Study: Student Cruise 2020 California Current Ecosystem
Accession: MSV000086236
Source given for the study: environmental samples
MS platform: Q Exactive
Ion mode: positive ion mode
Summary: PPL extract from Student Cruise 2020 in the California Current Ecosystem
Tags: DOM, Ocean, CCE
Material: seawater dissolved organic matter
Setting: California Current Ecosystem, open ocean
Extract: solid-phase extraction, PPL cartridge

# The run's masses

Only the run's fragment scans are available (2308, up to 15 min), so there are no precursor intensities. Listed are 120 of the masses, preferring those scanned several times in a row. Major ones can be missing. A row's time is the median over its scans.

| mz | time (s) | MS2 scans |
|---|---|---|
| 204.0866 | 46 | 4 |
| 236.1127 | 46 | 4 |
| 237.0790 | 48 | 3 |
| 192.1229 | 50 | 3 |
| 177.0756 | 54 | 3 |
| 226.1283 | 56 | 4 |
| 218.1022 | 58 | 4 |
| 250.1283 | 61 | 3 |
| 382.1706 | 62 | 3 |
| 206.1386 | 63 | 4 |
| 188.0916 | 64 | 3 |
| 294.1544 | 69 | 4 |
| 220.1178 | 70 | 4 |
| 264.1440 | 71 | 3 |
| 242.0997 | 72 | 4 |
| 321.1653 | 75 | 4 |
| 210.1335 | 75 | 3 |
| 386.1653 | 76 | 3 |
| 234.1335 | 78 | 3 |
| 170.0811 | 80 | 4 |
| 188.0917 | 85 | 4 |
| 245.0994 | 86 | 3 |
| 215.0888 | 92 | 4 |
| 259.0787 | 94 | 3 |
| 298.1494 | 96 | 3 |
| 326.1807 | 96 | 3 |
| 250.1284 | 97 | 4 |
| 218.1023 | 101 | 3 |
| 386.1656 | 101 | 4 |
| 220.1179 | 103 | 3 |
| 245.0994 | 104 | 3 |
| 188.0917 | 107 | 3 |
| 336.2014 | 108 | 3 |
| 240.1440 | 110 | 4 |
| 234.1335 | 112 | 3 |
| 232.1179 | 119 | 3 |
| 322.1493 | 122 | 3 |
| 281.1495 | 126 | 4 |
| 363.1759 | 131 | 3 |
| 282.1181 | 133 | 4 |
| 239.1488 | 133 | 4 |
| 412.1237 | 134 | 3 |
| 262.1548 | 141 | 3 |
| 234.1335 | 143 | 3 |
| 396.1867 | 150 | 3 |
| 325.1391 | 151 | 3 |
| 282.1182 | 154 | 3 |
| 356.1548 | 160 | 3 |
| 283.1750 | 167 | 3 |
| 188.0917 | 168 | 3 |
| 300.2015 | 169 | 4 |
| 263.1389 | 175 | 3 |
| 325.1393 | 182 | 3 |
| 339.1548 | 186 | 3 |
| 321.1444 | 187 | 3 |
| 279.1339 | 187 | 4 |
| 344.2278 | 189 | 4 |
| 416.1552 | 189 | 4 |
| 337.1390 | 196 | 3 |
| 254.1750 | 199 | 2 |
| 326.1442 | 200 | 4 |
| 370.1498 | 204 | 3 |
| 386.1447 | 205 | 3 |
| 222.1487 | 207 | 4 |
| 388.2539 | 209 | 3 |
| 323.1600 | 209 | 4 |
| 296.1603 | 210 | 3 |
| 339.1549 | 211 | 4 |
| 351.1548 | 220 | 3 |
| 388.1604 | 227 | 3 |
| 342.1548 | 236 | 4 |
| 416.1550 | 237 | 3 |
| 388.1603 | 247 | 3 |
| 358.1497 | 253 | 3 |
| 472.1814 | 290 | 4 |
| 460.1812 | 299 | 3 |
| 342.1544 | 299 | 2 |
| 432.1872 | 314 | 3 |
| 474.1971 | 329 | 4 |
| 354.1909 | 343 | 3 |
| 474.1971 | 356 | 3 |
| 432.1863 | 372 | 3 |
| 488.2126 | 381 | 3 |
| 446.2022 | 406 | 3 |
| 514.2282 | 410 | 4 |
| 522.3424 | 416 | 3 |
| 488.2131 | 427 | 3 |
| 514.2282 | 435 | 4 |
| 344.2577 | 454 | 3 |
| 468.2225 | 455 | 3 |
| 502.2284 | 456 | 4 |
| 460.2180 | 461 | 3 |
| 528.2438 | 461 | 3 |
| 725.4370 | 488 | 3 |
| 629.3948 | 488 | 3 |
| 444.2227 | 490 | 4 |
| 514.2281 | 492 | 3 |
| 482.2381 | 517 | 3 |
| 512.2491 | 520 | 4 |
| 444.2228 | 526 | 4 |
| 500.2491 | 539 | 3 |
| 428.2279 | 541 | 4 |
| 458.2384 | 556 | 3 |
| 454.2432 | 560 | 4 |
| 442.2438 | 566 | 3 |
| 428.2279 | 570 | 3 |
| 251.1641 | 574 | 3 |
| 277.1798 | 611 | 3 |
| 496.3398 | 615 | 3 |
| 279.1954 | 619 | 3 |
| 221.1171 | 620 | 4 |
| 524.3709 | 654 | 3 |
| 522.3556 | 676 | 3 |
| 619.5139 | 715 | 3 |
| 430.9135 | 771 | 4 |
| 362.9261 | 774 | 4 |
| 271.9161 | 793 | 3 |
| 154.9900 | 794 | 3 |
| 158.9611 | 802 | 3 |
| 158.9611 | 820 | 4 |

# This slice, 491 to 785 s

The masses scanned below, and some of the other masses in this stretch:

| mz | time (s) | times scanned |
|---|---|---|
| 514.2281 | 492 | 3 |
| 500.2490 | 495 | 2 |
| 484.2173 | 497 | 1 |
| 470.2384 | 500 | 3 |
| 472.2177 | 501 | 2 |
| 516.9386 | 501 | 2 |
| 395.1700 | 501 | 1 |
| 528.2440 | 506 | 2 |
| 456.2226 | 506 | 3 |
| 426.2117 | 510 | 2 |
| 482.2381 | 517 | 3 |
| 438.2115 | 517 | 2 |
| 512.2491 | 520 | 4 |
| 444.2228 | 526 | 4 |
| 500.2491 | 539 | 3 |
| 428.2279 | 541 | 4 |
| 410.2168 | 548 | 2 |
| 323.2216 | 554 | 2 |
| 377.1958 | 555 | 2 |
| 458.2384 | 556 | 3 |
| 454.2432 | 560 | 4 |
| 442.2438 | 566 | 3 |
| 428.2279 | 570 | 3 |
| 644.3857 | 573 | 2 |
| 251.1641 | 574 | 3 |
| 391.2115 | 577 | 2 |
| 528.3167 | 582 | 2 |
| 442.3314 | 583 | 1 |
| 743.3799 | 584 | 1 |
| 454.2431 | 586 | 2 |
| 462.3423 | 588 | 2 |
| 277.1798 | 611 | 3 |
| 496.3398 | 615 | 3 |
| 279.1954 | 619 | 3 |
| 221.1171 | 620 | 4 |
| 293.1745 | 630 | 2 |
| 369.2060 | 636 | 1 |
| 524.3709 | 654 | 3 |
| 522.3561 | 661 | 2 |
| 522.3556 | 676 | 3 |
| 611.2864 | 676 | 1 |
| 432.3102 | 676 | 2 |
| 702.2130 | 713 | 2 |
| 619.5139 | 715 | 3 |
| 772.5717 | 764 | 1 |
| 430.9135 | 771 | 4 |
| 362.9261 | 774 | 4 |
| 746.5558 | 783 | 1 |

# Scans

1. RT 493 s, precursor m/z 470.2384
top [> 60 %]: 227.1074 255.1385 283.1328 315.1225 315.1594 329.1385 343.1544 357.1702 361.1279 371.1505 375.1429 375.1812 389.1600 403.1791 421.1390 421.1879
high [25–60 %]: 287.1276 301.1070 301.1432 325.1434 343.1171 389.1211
Ion formula C23H36NO9+; adduct and structure open.

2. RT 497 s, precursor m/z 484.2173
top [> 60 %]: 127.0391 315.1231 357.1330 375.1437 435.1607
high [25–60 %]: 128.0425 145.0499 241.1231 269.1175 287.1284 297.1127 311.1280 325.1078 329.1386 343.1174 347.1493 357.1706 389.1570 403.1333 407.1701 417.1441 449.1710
Ion formula C23H34NO10+; adduct and structure open. This scan alone may not settle the call.

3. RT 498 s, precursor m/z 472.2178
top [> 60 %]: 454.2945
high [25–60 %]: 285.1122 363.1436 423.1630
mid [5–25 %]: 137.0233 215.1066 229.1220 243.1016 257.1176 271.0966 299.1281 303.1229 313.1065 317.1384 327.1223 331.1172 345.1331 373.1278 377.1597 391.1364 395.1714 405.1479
C22H34NO10+; most likely C22H30O10 as [M+NH4]+. No structure assigned.

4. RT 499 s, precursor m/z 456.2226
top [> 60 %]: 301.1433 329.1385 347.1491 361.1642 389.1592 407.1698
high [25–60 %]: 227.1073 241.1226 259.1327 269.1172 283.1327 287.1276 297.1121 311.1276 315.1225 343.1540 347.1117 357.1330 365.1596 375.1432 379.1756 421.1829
C22H34NO9+; most likely C22H30O9 as [M+NH4]+. No structure assigned.

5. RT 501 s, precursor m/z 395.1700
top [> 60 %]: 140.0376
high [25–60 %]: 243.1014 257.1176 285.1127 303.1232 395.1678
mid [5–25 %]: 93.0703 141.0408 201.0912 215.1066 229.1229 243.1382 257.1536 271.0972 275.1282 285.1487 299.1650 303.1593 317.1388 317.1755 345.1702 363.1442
C20H27O8+; most likely C20H26O8 as [M+H]+. No structure assigned.
Peak assignments: 93.0703 = C7H9+; 201.0912 = C13H13O2+ loss of C7H14O6; 215.1066 = C14H15O2+ loss of C6H12O6; 229.1229 = C15H17O2+ loss of C5H10O6; 243.1014 = C15H15O3+ loss of C5H12O5; 243.1382 = C16H19O2+ loss of C4H8O6; 257.1176 = C16H17O3+ loss of C4H10O5; 257.1536 = C17H21O2+ loss of C3H6O6; 275.1282 = C16H19O4+ loss of C4H8O4; 285.1127 = C17H17O4+; 285.1487 = C18H21O3+ loss of C2H6O5; 299.1650 = C19H23O3+ loss of CH4O5; 303.1232 = C17H19O5+ loss of C3H8O3; 303.1593 = C18H23O4+ loss of C2H4O4; 317.1388 = C18H21O5+ loss of C2H6O3; 317.1755 = C19H25O4+ loss of CH2O4; 363.1442 = C19H23O7+ loss of CH4O; 395.1678 = C20H27O8+ precursor

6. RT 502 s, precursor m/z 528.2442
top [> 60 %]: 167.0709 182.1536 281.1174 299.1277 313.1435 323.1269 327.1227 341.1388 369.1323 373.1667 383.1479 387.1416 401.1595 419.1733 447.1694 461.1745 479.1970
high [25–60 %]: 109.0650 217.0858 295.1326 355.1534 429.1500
Best ion formula, uncertain: C25H38NO11+. This ion alone may not settle the call.

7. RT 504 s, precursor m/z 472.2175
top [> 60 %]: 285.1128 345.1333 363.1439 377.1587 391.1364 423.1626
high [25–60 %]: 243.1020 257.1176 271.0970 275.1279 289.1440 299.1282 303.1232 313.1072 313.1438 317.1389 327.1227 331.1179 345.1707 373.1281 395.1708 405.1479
C22H34NO10+; most likely C22H30O10 as [M+NH4]+. No structure assigned.

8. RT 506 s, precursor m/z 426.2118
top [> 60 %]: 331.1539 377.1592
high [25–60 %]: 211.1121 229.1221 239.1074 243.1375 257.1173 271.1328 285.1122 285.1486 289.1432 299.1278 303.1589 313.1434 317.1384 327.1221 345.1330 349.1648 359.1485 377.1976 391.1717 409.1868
C21H32NO8+; most likely C21H28O8 as [M+NH4]+. No structure assigned.

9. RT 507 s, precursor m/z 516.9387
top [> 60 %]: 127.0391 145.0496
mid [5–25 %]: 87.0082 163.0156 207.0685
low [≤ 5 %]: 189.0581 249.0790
By mass alone: 127.0391 C6H7O3+, 87.0082 C3H3O3+. No confident formula. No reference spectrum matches.

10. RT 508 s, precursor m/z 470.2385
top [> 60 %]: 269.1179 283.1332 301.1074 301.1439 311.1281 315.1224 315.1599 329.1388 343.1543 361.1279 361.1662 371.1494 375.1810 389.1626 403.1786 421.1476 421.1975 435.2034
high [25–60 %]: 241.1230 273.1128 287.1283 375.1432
C23H36NO9+; most likely C23H32O9 as [M+NH4]+. No structure assigned.

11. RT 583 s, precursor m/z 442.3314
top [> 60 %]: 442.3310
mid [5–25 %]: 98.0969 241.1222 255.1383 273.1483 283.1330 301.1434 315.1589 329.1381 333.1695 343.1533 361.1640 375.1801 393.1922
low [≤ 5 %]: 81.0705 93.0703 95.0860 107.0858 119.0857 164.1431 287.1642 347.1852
Best ion formula, uncertain: C28H44NO3+.
Peak assignments: 81.0705 = C6H9+; 93.0703 = C7H9+; 95.0860 = C7H11+; 98.0969 = C6H12N+; 107.0858 = C8H11+; 119.0857 = C9H11+; 164.1431 = C11H18N+; 241.1222 = C16H17O2+; 255.1383 = C17H19O2+ loss of C11H25NO; 287.1642 = C18H23O3+ loss of C10H21N; 442.3310 = C28H44NO3+ precursor

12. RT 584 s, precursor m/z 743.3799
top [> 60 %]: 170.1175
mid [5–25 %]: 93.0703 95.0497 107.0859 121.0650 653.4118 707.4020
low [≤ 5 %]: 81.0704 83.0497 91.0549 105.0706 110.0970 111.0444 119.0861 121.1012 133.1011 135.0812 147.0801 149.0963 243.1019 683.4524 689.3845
By mass alone: 121.0650 C8H9O+, 107.0859 C8H11+, 95.0497 C6H7O+, 93.0703 C7H9+. No confident formula. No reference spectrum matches.

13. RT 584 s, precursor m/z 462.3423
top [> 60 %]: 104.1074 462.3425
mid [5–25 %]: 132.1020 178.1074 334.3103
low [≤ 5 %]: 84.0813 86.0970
Tentatively LDGCC 14:0, CCCCCCCCCCCCCC(=O)OCC(O)COC(OCC[N+](C)(C)C)C(=O)[O-] or a related isomer (C24H47NO7, [M+H]+).
Peak assignments: 86.0970 = C5H12N+; 104.1074 = C5H14NO+; 132.1020 = C6H14NO2+; 178.1074 = C7H16NO4+; 462.3425 = C24H48NO7+ precursor

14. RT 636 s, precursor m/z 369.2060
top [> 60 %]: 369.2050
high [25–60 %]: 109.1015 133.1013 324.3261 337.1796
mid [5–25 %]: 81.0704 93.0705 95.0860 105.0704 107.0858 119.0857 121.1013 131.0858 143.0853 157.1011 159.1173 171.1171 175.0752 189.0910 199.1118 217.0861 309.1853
Best ion formula, uncertain: C23H29O4+.
Peak assignments: 81.0704 = C6H9+; 93.0705 = C7H9+; 95.0860 = C7H11+; 105.0704 = C8H9+; 107.0858 = C8H11+; 109.1015 = C8H13+; 119.0857 = C9H11+; 121.1013 = C9H13+; 131.0858 = C10H11+; 133.1013 = C10H13+; 143.0853 = C11H11+; 157.1011 = C12H13+; 159.1173 = C12H15+; 171.1171 = C13H15+ loss of C10H14O4; 175.0752 = C11H11O2+ loss of C12H18O2; 189.0910 = C12H13O2+ loss of C11H16O2; 199.1118 = C14H15O+ loss of C9H14O3; 217.0861 = C13H13O3+ loss of C10H16O; 309.1853 = C21H25O2+ loss of C2H4O2; 369.2050 = C23H29O4+ precursor

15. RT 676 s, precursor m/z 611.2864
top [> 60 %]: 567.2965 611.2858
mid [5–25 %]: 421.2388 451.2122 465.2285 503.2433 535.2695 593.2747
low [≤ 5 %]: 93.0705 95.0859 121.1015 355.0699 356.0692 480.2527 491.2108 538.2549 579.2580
C35H39N4O6+; most likely C35H38N4O6 as [M+H]+. No structure assigned.

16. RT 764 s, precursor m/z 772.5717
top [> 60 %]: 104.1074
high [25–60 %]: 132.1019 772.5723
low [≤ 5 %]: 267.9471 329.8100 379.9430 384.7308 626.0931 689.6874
Best ion formula, uncertain: C46H78NO8+.
Peak assignments: 104.1074 = C5H14NO+; 132.1019 = C6H14NO2+; 772.5723 = C46H78NO8+ precursor

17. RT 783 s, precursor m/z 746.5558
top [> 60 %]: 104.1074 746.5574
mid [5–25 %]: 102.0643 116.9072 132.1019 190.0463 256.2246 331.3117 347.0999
By mass alone: 132.1019 C6H14NO2+, 104.1074 C5H14NO+. Often a marker: 104.1074 (choline); isomers are possible. No confident formula. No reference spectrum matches.

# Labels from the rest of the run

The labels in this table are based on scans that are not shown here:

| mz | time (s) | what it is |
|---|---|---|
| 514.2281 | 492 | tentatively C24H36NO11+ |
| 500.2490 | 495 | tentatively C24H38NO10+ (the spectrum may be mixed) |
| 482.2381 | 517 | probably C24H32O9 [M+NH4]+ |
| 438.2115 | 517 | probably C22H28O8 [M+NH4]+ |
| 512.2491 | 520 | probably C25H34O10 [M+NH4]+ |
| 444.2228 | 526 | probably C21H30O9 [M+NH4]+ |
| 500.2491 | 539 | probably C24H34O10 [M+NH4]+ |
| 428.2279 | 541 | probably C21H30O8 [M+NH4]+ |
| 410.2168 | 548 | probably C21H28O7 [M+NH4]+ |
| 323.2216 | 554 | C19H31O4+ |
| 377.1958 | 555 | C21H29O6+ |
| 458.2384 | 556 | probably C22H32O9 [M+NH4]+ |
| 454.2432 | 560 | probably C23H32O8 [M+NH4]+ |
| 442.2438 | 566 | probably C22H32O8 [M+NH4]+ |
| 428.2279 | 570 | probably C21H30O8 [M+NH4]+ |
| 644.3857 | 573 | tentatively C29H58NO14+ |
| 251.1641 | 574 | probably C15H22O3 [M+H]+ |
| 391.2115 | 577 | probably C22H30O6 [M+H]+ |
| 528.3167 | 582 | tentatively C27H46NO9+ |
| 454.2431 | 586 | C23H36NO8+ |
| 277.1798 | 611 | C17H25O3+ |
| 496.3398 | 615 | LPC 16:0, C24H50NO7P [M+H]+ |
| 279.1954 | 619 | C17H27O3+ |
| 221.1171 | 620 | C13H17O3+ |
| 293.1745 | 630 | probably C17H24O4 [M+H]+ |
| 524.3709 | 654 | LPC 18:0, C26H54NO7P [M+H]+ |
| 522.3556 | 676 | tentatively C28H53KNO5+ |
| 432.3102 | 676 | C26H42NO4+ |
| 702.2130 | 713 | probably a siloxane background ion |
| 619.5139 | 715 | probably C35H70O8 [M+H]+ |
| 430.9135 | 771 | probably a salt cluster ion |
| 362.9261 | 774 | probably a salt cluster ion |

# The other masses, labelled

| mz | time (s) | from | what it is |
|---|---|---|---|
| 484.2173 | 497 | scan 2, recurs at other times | probably C23H34NO10+ (perhaps background, or a peak's tail) |
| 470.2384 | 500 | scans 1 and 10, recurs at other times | probably C23H32O9 [M+NH4]+ (perhaps background, or a peak's tail) |
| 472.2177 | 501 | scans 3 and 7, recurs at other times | probably C22H30O10 [M+NH4]+ (perhaps background, or a peak's tail) |
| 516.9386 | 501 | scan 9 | unassigned |
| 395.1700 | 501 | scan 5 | probably C20H26O8 [M+H]+ |
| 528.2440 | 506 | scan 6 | tentatively C25H38NO11+ |
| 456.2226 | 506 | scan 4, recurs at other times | probably C22H30O9 [M+NH4]+ (perhaps background, or a peak's tail) |
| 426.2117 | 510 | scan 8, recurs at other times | probably C21H28O8 [M+NH4]+ (perhaps background, or a peak's tail) |
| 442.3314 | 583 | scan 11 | tentatively C28H44NO3+ |
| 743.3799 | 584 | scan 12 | unassigned |
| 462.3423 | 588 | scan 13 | tentatively LDGCC 14:0 or an isomer, C24H47NO7 [M+H]+ |
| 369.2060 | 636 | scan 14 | tentatively C23H29O4+ |
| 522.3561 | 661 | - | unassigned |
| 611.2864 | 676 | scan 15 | probably C35H38N4O6 [M+H]+ |
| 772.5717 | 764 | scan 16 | tentatively C46H78NO8+ |
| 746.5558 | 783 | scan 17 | unassigned |